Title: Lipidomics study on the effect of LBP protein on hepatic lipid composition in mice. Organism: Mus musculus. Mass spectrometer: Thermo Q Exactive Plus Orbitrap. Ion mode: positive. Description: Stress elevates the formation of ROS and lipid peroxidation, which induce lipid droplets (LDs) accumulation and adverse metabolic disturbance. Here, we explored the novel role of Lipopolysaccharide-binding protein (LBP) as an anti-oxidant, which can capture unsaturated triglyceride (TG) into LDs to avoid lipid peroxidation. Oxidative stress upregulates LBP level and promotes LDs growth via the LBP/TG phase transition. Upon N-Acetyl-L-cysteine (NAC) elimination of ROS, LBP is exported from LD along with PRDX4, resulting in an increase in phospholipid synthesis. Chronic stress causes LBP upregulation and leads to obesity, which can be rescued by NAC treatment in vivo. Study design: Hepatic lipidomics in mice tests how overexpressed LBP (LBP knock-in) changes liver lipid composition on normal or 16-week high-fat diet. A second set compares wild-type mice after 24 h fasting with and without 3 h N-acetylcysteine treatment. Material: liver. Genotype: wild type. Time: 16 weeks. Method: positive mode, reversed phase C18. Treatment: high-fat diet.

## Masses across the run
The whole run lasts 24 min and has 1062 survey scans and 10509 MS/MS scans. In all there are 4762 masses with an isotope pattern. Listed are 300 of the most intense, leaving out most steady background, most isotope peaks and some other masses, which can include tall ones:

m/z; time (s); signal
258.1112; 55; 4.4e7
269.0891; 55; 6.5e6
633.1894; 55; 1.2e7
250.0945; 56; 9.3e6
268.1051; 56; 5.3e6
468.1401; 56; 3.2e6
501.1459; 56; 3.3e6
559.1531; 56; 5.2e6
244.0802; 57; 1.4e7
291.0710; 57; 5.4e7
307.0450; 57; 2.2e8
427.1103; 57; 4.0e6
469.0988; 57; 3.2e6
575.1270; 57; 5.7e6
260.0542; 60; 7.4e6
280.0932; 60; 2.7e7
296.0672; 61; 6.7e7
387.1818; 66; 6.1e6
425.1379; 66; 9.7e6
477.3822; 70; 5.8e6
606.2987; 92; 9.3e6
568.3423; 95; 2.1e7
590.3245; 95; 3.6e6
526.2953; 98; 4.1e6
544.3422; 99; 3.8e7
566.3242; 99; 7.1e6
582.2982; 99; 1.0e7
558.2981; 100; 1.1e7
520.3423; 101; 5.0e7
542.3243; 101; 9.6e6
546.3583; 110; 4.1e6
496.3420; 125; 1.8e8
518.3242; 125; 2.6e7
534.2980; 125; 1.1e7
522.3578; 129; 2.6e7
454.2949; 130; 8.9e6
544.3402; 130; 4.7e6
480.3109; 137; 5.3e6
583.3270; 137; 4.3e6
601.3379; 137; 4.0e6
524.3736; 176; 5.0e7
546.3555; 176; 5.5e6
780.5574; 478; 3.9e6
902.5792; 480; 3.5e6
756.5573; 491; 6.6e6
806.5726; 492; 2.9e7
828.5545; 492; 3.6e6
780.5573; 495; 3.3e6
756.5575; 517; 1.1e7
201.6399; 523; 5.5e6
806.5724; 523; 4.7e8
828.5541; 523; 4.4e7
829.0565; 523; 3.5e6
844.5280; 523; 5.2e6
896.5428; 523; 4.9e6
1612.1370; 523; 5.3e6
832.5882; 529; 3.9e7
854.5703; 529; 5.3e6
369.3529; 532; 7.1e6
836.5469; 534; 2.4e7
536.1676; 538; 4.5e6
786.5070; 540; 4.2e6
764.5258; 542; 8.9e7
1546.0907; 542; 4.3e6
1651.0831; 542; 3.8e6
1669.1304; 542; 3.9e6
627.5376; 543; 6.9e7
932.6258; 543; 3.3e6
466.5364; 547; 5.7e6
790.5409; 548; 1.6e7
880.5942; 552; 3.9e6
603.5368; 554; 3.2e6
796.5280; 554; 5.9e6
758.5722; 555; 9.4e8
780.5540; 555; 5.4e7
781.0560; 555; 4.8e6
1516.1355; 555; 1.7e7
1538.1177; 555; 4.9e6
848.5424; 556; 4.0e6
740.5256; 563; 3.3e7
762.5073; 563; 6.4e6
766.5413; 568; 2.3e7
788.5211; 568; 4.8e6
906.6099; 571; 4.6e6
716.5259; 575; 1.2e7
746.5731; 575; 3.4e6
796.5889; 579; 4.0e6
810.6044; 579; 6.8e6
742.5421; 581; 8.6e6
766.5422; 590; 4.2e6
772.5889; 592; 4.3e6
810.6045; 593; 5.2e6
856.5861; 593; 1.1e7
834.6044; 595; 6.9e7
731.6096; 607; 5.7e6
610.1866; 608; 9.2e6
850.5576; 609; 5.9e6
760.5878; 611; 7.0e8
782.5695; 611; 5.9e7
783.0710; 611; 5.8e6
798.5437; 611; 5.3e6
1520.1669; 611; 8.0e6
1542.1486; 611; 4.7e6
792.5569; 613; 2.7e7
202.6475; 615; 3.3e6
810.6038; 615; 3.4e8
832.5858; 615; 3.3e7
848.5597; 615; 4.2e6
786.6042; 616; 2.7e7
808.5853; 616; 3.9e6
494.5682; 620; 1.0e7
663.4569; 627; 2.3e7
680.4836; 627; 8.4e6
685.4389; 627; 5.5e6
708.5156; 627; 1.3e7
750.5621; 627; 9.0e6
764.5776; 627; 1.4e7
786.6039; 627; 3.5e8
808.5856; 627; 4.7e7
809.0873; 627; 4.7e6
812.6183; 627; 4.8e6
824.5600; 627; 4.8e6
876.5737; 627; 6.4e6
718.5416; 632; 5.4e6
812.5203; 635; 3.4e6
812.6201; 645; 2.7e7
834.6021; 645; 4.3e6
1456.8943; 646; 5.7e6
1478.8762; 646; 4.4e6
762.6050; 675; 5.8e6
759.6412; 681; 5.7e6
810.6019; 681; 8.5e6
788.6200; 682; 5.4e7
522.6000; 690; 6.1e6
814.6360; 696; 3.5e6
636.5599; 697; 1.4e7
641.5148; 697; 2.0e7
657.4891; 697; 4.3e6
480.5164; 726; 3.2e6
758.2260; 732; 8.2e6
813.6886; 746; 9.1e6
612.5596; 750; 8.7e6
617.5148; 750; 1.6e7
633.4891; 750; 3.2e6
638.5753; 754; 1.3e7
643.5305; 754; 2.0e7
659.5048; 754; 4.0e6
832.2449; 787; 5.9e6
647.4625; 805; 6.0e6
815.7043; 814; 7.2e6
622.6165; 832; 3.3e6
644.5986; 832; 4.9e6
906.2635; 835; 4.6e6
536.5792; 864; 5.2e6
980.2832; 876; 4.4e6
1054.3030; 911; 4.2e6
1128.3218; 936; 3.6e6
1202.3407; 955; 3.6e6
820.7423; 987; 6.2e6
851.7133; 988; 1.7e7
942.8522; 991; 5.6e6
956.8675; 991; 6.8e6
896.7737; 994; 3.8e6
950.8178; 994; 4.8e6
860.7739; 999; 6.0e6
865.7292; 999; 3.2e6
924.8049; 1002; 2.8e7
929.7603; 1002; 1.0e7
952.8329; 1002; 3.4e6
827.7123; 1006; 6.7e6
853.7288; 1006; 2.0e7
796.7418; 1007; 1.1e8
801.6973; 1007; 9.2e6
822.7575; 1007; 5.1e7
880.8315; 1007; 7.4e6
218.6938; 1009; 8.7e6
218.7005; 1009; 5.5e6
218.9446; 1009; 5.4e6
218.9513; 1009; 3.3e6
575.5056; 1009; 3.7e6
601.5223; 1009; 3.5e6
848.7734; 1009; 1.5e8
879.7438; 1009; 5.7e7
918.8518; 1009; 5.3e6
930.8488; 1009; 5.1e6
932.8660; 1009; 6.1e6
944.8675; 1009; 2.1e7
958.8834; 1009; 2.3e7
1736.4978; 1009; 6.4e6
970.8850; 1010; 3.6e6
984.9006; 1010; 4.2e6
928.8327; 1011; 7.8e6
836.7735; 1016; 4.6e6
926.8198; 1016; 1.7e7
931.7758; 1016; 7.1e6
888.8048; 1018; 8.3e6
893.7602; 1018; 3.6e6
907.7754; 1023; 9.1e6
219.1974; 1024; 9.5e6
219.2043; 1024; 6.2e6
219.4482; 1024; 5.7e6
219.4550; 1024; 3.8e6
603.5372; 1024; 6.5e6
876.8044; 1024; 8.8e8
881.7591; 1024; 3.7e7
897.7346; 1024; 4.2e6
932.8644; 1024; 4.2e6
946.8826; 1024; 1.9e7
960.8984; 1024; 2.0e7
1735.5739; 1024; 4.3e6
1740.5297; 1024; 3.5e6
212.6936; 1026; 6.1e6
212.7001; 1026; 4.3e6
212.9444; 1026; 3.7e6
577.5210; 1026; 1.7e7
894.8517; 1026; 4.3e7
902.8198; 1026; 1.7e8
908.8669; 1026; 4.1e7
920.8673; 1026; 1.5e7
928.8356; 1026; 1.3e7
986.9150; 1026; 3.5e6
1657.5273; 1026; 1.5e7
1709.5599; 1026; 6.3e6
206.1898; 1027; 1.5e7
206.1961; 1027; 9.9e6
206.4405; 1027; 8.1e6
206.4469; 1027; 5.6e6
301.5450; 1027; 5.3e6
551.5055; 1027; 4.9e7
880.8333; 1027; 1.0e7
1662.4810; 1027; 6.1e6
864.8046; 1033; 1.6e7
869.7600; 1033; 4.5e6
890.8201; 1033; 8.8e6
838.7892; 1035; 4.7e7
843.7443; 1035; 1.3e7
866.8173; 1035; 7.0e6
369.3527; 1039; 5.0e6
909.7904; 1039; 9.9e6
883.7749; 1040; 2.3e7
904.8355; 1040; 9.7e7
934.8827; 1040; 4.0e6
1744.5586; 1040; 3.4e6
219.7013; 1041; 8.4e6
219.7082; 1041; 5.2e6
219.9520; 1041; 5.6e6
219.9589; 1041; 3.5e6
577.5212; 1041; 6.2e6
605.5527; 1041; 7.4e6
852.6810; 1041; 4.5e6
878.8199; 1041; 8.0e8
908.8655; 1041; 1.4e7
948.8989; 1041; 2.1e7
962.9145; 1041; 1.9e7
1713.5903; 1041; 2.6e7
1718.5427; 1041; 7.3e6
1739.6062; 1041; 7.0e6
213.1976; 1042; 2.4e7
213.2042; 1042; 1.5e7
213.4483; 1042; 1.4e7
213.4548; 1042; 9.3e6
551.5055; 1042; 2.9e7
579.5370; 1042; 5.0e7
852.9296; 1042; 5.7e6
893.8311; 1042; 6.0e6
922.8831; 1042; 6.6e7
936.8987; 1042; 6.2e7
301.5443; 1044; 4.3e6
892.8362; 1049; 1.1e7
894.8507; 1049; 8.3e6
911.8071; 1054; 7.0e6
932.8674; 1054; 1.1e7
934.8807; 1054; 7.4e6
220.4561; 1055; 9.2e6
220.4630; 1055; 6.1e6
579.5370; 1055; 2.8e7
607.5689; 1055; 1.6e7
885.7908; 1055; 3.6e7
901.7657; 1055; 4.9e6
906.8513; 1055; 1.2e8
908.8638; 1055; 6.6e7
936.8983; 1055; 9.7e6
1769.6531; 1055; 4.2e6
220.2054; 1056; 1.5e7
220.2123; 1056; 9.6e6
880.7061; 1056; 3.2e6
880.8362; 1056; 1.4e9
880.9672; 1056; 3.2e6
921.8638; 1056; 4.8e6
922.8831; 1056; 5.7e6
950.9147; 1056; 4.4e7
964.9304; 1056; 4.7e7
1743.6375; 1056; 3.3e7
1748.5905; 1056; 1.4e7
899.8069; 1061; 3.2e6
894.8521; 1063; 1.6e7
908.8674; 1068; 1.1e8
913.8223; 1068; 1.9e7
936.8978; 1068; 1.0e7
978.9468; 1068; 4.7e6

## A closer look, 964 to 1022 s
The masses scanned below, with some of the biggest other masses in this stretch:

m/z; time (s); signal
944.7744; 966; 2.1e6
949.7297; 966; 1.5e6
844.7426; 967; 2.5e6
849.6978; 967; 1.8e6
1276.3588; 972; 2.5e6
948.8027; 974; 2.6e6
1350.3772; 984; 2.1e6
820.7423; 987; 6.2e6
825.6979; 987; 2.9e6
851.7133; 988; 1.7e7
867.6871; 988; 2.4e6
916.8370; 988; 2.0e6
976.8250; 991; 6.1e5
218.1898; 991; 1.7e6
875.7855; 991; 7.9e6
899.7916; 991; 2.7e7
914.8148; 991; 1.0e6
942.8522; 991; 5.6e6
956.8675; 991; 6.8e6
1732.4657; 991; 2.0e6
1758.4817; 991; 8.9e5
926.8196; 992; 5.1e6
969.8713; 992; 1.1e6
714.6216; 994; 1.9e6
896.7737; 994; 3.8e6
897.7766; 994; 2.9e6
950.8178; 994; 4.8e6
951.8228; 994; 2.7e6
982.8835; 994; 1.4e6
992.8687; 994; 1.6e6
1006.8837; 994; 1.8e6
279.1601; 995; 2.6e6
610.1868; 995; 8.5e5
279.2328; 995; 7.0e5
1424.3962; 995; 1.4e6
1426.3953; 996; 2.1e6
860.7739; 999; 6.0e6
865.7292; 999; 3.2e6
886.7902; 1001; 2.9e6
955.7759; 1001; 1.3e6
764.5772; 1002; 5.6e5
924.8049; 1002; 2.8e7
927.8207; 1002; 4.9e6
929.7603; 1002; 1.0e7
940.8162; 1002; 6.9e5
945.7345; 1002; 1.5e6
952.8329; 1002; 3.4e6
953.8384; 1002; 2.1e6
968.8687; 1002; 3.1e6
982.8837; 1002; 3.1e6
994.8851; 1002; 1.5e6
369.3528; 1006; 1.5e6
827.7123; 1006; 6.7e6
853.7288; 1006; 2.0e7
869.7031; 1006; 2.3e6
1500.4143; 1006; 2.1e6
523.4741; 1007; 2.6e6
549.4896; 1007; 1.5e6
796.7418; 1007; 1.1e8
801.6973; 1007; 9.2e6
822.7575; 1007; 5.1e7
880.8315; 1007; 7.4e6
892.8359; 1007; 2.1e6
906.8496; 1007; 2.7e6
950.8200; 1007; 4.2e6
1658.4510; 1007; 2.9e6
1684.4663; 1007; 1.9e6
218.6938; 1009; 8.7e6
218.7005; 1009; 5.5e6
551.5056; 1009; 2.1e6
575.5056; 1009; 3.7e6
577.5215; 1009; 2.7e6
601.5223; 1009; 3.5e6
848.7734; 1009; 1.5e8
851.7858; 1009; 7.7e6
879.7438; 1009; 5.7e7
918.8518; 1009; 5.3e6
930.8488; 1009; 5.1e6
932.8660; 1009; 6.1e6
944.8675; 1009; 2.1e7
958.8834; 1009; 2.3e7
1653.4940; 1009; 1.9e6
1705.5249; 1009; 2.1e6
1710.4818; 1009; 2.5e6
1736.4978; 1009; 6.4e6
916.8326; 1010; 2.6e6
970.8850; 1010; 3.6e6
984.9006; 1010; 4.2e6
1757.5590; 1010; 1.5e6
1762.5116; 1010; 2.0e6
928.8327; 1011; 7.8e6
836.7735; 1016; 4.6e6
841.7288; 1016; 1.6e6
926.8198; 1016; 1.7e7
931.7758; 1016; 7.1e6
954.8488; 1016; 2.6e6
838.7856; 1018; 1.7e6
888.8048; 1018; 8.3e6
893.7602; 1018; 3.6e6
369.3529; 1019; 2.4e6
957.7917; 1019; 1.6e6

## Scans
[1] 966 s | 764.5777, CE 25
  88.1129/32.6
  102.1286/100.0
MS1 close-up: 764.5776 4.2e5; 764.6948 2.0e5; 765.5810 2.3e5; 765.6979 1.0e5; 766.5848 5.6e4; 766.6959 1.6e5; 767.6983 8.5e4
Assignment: Fragments with one fitting formula: 102.1286 C6H16N+, 88.1129 C5H14N+.

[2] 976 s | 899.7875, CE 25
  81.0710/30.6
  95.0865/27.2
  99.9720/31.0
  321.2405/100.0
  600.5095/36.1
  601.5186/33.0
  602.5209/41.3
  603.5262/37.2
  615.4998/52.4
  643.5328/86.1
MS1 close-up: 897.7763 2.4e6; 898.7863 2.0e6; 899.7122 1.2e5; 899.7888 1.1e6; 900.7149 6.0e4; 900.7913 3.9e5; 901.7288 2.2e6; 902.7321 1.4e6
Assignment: The ion is C56H103N2O6+. Another ion of the same compound would help confirm this.

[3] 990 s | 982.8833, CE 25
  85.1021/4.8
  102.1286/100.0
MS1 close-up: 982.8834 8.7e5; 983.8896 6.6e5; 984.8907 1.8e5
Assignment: Best ion formula, uncertain: C63H116NO6+. Class: Glycerolipids.

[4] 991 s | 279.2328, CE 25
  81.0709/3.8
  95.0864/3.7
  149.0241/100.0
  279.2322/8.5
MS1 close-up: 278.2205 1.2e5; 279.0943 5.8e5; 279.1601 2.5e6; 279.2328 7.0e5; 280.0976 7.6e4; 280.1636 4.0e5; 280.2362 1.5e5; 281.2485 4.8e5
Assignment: The ion is C18H31O2+. Some main peaks are unassigned, so the spectrum may be mixed. The spectrum may be mixed.

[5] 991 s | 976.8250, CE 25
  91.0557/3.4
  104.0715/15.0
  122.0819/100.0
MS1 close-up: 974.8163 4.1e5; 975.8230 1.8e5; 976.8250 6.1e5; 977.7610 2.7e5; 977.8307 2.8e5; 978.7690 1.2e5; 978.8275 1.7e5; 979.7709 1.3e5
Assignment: Best ion formula, uncertain: C63H108NO6+. What was isolated is the M+2 isotope of that ion.

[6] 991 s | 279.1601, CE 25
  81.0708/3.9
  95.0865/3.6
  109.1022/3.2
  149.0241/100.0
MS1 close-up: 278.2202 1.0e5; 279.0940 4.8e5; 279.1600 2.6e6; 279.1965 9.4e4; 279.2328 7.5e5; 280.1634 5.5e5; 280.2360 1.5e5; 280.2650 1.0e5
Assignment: Ion C16H23O4+, likely [M+H]+ of C16H22O4; structure open. Class: Benzene and substituted derivatives.

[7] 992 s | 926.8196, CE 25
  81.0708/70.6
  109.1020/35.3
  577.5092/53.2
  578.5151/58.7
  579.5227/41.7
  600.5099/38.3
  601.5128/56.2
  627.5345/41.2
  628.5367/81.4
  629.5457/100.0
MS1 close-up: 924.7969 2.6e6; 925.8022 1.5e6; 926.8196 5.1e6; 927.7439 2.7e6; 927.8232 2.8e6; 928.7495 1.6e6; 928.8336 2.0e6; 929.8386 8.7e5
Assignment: Peaks explained: 628.5367 C40H70NO4+, 109.1020 C8H13+, 81.0708 C6H9+. Best ion formula, uncertain: C59H108NO6+.

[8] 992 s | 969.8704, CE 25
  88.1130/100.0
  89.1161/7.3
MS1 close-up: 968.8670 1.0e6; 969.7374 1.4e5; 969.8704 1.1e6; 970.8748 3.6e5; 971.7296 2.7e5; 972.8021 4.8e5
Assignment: Best ion formula, uncertain: C62H114NO6+. What was isolated is the M+1 isotope of that ion.

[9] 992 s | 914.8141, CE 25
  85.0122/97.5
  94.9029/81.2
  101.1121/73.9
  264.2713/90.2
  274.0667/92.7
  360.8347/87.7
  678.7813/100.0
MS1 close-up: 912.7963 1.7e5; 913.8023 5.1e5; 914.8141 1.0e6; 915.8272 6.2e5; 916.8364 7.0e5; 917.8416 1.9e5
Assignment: Best ion formula, uncertain: C58H106NO6+. What was isolated is the M+2 isotope of that ion.

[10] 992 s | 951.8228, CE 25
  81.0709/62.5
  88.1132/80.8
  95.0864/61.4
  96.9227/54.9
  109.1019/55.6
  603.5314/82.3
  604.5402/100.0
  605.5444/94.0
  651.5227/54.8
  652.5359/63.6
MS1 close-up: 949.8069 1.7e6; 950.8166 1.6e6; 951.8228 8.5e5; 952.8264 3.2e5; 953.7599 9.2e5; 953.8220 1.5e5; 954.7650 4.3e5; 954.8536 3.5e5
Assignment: The ion is C61H108NO6+. What was isolated is the M+1 isotope of that ion.

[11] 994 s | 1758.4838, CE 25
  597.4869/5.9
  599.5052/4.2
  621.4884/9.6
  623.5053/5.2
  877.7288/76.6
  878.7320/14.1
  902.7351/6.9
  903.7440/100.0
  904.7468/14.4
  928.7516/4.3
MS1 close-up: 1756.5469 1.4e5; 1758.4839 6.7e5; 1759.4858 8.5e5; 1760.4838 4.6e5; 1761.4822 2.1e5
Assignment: Best ion formula, uncertain: C114H197O12+. Another ion of the same compound would help confirm this. Some main peaks are unassigned, so the spectrum may be mixed.

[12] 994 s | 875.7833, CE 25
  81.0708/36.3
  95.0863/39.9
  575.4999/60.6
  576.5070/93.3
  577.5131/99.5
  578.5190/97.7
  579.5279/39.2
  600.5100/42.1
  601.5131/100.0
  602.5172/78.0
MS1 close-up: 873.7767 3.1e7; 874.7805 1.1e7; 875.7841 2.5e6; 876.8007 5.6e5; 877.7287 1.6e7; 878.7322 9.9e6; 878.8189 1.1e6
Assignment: Peaks explained: 602.5172 C38H68NO4+, 578.5190 C36H68NO4+, 95.0863 C7H11+, 81.0708 C6H9+. Best ion formula, uncertain: C54H103N2O6+.
Chance of each structure for C54H99NO6 [M+NH4]+: CCCCCC=CCC=CCCCCCCCC(=O)OC(COC(=O)CCCCCCCC=CCCCCCCCN)COC(=O)CCCCCCCCCCCCCCC (in silico): 0.07; CCCCCC=CCC=CCCCCCCCC(=O)OCC(COC(=O)CCCCCCCC=CCCCCCCCN)OC(=O)CCCCCCCCCCCCCCC (in silico): 0.04; not listed: 0.89

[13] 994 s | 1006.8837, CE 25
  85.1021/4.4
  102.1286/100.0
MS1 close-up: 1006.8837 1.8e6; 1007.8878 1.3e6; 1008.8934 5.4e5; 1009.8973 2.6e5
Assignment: Best ion formula, uncertain: C65H116NO6+.

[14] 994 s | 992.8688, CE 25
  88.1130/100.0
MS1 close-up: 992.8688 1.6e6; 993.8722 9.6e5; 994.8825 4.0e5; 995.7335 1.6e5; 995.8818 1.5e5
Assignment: Best ion formula, uncertain: C64H114NO6+.

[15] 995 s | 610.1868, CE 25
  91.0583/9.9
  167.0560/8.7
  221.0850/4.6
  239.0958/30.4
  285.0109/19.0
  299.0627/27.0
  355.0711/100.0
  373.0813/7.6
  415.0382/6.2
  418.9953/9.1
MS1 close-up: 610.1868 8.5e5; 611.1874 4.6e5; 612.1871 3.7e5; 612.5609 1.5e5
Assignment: Reads as siloxane background ion.

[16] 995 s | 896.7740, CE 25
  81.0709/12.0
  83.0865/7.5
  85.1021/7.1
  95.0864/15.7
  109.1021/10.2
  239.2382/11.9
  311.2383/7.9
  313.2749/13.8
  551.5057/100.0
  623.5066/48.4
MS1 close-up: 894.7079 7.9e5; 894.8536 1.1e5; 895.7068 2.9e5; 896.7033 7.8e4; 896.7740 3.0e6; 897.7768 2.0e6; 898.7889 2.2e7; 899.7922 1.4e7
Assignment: Assigned ions: 623.5066 C41H67O4+, 95.0864 C7H11+, 81.0709 C6H9+. triacylglycerol; TG 54:6; C57H98O6; [M+NH4]+.

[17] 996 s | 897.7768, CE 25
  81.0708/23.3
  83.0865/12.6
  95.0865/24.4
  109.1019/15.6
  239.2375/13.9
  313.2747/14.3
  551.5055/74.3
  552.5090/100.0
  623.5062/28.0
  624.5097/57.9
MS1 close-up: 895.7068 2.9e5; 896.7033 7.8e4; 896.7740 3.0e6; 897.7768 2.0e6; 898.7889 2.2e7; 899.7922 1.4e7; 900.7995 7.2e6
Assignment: The ion is C57H102NO6+. What was isolated is the M+1 isotope of that ion.

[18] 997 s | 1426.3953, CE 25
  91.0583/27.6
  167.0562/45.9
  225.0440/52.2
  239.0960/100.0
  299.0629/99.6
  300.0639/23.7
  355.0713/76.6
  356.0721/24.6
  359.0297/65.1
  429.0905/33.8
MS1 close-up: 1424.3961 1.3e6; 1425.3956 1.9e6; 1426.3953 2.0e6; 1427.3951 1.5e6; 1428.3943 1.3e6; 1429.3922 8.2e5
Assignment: Reads as siloxane background ion.

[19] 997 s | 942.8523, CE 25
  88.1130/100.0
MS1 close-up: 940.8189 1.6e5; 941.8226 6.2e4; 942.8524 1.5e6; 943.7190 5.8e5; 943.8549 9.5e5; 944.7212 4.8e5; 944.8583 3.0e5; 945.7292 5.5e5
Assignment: Best ion formula, uncertain: C60H112NO6+. Class: Glycerolipids.

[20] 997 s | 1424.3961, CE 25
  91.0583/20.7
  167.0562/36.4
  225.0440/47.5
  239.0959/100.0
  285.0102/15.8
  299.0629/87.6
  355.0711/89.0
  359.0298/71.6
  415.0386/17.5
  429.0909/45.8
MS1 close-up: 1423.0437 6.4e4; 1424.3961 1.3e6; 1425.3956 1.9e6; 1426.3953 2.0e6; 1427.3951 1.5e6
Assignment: Reads as siloxane background ion.

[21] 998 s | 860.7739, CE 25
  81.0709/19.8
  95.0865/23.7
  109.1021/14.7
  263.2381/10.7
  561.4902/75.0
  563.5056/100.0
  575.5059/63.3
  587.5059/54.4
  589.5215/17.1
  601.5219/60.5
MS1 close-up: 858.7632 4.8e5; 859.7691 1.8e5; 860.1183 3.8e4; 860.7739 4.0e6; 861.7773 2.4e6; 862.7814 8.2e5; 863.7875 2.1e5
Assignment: Fragment formulas: 601.5219 C39H69O4+, 95.0865 C7H11+, 81.0709 C6H9+. Level 3: TG 51:3 | C54H98O6 | [M+NH4]+. Sum composition; the individual chains are not resolved.

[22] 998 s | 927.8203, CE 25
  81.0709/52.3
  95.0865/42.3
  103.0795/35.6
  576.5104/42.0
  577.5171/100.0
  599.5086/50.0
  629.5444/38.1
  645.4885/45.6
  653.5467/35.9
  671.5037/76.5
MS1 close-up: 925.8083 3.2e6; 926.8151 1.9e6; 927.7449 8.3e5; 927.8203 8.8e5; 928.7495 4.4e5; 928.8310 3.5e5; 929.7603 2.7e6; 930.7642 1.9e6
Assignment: Best ion formula, uncertain: C58H107N2O6+. Another ion of the same compound would help confirm this.

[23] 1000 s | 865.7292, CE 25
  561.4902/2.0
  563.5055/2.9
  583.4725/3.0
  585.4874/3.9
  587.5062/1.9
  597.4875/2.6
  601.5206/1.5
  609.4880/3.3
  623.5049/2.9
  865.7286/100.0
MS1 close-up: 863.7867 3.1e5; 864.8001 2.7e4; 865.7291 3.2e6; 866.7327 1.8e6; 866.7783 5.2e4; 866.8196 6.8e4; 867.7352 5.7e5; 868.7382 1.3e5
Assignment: Appears at about the same time as scan 21, and the two masses fit one molecule, C54H98O6, as [M+NH4]+ there and [M+Na]+ here. So this ion is probably C54H98NaO6+.

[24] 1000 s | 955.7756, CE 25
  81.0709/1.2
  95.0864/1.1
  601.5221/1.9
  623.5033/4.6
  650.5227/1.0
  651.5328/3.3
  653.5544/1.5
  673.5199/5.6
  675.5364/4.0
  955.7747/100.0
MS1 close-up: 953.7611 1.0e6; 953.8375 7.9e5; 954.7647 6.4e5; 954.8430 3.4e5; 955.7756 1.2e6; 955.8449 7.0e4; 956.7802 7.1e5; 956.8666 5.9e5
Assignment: Fragments with one fitting formula: 95.0864 C7H11+, 81.0709 C6H9+.

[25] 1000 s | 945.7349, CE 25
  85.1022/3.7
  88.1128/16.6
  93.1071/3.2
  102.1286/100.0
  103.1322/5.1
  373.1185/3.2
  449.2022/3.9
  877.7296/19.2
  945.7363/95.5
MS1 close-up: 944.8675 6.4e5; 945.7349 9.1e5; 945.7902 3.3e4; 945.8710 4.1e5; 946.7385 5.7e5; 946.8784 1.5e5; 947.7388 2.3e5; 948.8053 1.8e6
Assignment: The ion is C59H102KO6+. Another ion of the same compound would help confirm this. Some main peaks are unassigned, so the spectrum may be mixed.

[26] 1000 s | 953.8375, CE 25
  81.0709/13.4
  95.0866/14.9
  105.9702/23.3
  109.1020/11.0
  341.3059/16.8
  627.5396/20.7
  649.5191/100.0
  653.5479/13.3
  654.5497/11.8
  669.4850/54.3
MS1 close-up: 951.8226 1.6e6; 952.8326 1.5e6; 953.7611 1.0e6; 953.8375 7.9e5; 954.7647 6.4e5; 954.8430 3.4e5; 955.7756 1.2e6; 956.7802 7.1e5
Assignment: The ion is C61H110NO6+. What was isolated is the M+1 isotope of that ion. The spectrum may be mixed.

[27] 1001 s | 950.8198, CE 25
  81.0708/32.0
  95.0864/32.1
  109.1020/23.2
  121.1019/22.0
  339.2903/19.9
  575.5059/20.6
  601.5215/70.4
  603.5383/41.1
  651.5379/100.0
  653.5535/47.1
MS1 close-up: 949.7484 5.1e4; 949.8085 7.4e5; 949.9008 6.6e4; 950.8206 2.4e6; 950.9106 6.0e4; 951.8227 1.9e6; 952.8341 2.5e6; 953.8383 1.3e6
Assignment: Peaks explained: 653.5535 C43H73O4+, 651.5379 C43H71O4+, 603.5383 C39H71O4+. [M+NH4]+ of TG 58:7, C61H104O6 (rule-based lipid annotation). Only the total of carbons and double bonds is known.

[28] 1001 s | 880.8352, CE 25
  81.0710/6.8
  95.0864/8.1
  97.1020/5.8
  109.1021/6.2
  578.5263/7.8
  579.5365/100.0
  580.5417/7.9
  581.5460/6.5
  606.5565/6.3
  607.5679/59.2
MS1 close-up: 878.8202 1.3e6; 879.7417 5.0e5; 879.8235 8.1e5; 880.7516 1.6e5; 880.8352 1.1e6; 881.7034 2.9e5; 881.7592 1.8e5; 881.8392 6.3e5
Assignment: Peaks explained: 109.1021 C8H13+, 97.1020 C7H13+, 95.0864 C7H11+, 81.0710 C6H9+. triacylglycerol; TG 52:0; C55H106O6; [M+NH4]+.

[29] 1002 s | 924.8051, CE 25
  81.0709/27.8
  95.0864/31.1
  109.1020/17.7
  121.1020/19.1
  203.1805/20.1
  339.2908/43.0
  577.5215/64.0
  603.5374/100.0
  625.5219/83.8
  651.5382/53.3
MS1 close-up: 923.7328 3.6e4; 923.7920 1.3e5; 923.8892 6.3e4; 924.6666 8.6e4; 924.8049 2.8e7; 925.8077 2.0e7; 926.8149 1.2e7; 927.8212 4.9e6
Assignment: Comes out with scan 25, and the two masses fit one molecule, C59H102O6, as [M+K]+ there and [M+NH4]+ here. Assigned ions: 651.5382 C43H71O4+, 203.1805 C15H23+, 95.0864 C7H11+, 81.0709 C6H9+. Level 3: TG 56:6 | C59H102O6 | [M+NH4]+. Only the total of carbons and double bonds is known.

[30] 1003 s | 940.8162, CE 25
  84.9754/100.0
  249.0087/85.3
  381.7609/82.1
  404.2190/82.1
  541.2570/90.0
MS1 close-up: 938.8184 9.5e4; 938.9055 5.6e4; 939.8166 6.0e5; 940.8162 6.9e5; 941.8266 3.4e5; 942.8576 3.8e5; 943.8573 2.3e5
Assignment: Best ion formula, uncertain: C60H108NO6+. What was isolated is the M+2 isotope of that ion.

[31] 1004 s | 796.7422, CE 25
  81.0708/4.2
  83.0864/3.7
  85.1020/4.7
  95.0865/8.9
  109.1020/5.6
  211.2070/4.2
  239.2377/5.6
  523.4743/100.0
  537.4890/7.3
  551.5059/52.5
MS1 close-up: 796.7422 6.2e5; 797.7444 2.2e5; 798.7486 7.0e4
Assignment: Fragment formulas: 551.5059 C35H67O4+, 211.2070 C14H27O+, 109.1020 C8H13+, 95.0865 C7H11+, 85.1020 C6H13+, 81.0708 C6H9+. triacylglycerol; TG 46:0; C49H94O6; [M+NH4]+. Sum composition; the individual chains are not resolved.

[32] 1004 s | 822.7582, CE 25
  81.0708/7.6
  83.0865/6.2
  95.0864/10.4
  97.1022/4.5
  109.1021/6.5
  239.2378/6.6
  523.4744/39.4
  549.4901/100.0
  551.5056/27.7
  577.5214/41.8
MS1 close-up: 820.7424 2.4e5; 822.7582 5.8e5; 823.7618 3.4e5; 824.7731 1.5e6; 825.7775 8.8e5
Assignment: Assigned ions: 95.0864 C7H11+, 81.0708 C6H9+. Lipid: TG 48:1 (C51H96O6, [M+NH4]+).

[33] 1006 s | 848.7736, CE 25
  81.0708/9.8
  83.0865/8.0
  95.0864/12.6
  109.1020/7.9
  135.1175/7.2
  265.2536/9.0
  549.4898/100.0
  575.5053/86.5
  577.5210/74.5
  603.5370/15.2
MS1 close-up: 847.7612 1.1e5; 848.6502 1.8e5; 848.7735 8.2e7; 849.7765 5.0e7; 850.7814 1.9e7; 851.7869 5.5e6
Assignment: Fragments: 95.0864 C7H11+, 83.0865 C6H11+, 81.0708 C6H9+. triacylglycerol; TG 50:2; C53H98O6; [M+NH4]+. Sum composition; the individual chains are not resolved.

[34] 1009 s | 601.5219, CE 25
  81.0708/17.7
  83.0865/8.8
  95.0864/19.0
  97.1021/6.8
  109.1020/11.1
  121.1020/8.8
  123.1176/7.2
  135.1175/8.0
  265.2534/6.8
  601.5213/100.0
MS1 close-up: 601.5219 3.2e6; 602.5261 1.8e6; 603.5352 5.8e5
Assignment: Fragment formulas: 121.1020 C9H13+, 109.1020 C8H13+, 95.0864 C7H11+, 81.0708 C6H9+. Ion C39H69O4+, likely [M+H-H2O]+ of C39H70O5; structure open. Class: Glycerolipids.

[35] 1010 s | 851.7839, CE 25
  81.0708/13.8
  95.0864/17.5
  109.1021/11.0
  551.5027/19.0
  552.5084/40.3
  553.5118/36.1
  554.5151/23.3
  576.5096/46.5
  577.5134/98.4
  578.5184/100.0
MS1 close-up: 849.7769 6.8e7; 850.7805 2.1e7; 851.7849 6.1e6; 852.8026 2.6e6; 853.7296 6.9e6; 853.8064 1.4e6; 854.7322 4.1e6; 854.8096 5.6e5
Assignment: Fragments with one fitting formula: 109.1021 C8H13+, 95.0864 C7H11+, 81.0708 C6H9+.

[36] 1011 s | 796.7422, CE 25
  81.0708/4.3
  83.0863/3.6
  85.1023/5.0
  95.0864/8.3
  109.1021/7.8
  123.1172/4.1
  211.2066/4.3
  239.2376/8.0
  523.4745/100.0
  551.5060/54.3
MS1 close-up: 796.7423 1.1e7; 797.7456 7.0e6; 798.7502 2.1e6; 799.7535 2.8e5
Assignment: Fragment formulas: 551.5060 C35H67O4+, 523.4745 C33H63O4+, 109.1021 C8H13+, 95.0864 C7H11+. [M+NH4]+ of TG 46:0, C49H94O6 (rule-based lipid annotation).

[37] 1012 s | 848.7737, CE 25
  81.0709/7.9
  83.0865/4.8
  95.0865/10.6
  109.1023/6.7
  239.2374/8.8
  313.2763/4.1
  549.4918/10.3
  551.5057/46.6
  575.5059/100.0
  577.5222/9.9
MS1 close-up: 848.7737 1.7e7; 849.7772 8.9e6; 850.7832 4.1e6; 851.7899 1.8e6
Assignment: Assigned ions: 577.5222 C37H69O4+, 549.4918 C35H65O4+, 95.0865 C7H11+, 81.0709 C6H9+. Level 3: TG 50:2 | C53H98O6 | [M+NH4]+.

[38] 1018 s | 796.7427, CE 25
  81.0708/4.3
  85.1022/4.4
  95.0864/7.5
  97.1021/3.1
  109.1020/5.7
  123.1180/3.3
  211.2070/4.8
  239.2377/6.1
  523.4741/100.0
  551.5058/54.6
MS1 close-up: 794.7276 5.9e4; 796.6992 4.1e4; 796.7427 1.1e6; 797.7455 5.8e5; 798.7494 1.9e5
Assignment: Lipid: TG 46:0 (C49H94O6, [M+NH4]+).

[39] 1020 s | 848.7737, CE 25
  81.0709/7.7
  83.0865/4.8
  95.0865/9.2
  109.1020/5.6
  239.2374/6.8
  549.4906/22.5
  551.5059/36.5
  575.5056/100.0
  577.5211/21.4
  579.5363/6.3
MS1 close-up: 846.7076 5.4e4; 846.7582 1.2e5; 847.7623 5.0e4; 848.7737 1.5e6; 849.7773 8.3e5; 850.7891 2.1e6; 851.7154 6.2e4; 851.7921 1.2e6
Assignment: Fragment formulas: 549.4906 C35H65O4+, 109.1020 C8H13+, 95.0865 C7H11+, 81.0709 C6H9+. Lipid: TG 50:2 (C53H98O6, [M+NH4]+).

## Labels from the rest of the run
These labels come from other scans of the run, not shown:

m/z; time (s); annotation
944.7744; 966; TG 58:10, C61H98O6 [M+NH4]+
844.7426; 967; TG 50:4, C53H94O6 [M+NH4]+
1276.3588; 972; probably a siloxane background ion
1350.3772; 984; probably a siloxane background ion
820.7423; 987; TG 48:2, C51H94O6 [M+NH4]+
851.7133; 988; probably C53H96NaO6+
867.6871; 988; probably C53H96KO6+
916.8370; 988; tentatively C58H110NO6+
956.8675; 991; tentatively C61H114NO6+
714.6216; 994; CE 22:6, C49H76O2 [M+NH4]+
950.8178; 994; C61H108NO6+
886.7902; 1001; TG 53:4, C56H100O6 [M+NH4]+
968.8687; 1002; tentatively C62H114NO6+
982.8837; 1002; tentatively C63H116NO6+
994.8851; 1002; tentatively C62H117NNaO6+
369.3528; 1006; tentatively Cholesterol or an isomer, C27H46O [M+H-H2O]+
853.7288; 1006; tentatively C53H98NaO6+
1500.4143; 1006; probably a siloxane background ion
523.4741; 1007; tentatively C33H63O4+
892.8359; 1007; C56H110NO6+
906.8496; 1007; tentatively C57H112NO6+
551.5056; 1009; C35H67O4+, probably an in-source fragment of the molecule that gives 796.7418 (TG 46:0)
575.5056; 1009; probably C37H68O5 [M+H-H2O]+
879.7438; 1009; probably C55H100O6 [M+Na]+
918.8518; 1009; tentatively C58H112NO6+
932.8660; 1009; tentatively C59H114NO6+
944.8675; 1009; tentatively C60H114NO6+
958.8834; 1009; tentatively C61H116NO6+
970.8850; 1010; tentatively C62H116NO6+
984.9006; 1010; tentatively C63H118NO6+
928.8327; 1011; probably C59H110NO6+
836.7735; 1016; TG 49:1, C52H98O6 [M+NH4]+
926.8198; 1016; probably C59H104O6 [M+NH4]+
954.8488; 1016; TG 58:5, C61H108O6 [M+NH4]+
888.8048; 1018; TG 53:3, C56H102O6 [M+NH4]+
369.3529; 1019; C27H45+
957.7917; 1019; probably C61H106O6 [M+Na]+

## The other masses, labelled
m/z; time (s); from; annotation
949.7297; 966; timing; probably [M+Na]+ of the molecule that gives 944.7744 (TG 58:10)
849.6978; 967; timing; probably [M+Na]+ of the molecule that gives 844.7426 (TG 50:4)
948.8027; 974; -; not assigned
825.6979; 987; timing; probably [M+Na]+ of the molecule that gives 820.7423 (TG 48:2)
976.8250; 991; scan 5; perhaps an isotope peak of C63H108NO6+
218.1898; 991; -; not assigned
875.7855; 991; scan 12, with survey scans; probably an isotope peak of 872.7734, and not the ion that its scan alone suggests
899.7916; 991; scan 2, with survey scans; probably an isotope peak of 898.7887, and not the ion that its scan alone suggests
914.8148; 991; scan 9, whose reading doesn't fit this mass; not assigned
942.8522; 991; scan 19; tentatively C60H112NO6+
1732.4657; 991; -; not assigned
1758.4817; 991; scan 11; tentatively C114H197O12+ (the spectrum may be mixed)
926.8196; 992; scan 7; tentatively C59H108NO6+
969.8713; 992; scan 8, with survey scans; probably an isotope peak of 968.8677
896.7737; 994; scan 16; TG 54:6, C57H98O6 [M+NH4]+
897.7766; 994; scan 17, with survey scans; probably an isotope peak of 896.7737
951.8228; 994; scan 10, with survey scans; probably an isotope peak of 950.8178
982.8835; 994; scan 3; tentatively C63H116NO6+
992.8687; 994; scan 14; tentatively C64H114NO6+
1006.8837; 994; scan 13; tentatively C65H116NO6+
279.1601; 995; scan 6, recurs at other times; probably C16H22O4 [M+H]+ (perhaps background, or a peak's tail)
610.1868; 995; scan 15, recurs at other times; probably a siloxane background ion (perhaps background, or a peak's tail)
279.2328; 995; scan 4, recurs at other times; probably C18H31O2+ (the spectrum may be mixed) (perhaps background, or a peak's tail)
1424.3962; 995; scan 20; probably a siloxane background ion
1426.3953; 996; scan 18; probably a siloxane background ion
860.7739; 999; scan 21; TG 51:3, C54H98O6 [M+NH4]+
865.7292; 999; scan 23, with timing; probably [M+Na]+ of the molecule that gives 860.7739 (TG 51:3)
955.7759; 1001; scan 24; not assigned
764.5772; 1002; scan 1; not assigned
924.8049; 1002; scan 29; TG 56:6, C59H102O6 [M+NH4]+
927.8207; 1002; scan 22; tentatively C58H107N2O6+
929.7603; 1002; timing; probably [M+Na]+ of the molecule that gives 924.8049 (TG 56:6)
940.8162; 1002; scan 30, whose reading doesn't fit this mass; not assigned
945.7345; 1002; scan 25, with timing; probably [M+K]+ of the molecule that gives 924.8049 (TG 56:6)
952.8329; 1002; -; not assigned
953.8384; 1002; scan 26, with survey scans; probably an isotope peak of 952.8329
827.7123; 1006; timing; probably [M+Na]+ of the molecule that gives 822.7575 (TG 48:1)
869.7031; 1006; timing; probably [M+K]+ of the molecule that gives 853.7288 (tentatively C53H98O6)
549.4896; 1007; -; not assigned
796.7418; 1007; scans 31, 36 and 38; TG 46:0, C49H94O6 [M+NH4]+
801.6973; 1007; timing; probably [M+Na]+ of the molecule that gives 796.7418 (TG 46:0)
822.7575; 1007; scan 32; TG 48:1, C51H96O6 [M+NH4]+
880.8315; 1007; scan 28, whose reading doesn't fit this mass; not assigned
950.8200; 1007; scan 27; TG 58:7, C61H104O6 [M+NH4]+
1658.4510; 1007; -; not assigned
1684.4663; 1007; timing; probably [2M+Na]+ of the molecule that gives 848.7734 (TG 50:2)
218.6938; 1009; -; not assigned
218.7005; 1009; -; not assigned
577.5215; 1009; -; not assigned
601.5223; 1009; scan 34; probably C39H70O5 [M+H-H2O]+
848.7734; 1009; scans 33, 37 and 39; TG 50:2, C53H98O6 [M+NH4]+
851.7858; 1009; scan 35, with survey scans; probably an isotope peak of 848.7734
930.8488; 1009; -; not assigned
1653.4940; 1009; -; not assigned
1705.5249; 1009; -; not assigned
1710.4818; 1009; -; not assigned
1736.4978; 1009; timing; probably [2M+Na]+ of the molecule that gives 879.7438 (C55H100O6)
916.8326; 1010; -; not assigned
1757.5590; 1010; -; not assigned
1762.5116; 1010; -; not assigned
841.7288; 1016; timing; probably [M+Na]+ of the molecule that gives 836.7735 (TG 49:1)
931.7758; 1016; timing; probably [M+Na]+ of the molecule that gives 926.8198 (C59H104O6)
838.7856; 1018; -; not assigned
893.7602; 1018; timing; probably [M+Na]+ of the molecule that gives 888.8048 (TG 53:3)

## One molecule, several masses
- At 966 s, 2 masses probably come from one molecule, TG 58:10 (C61H98O6): 944.7744 [M+NH4]+ and 949.7297 [M+Na]+.
- At 967 s, 2 masses probably come from one molecule, TG 50:4 (C53H94O6): 844.7426 [M+NH4]+ and 849.6978 [M+Na]+.
- At 987 s, 2 masses probably come from one molecule, TG 48:2 (C51H94O6): 820.7423 [M+NH4]+ and 825.6979 [M+Na]+.
- At 999 s, 2 masses probably come from one molecule, TG 51:3 (C54H98O6): 860.7739 [M+NH4]+ and 865.7292 [M+Na]+.
- At 1002 s, 3 masses probably come from one molecule, TG 56:6 (C59H102O6): 924.8049 [M+NH4]+, 929.7603 [M+Na]+ and 945.7345 [M+K]+.
- At 1006 s, 2 masses probably come from one molecule, C53H98O6: 853.7288 [M+Na]+ and 869.7031 [M+K]+.
- At 1007 s, 3 masses probably come from one molecule, TG 46:0 (C49H94O6): 796.7418 [M+NH4]+, 801.6973 [M+Na]+ and 551.5056 fragment.
- At 1007 s, 2 masses probably come from one molecule, TG 48:1 (C51H96O6): 822.7575 [M+NH4]+ and 827.7123 [M+Na]+.
- At 1009 s, 2 masses probably come from one molecule, TG 50:2 (C53H98O6): 848.7734 [M+NH4]+ and 1684.4663 [2M+Na]+.
- At 1009 s, 2 masses probably come from one molecule, C55H100O6: 879.7438 [M+Na]+ and 1736.4978 [2M+Na]+.
- At 1016 s, 2 masses probably come from one molecule, TG 49:1 (C52H98O6): 836.7735 [M+NH4]+ and 841.7288 [M+Na]+.
- At 1016 s, 2 masses probably come from one molecule, C59H104O6: 926.8198 [M+NH4]+ and 931.7758 [M+Na]+.
- At 1018 s, 2 masses probably come from one molecule, TG 53:3 (C56H102O6): 888.8048 [M+NH4]+ and 893.7602 [M+Na]+.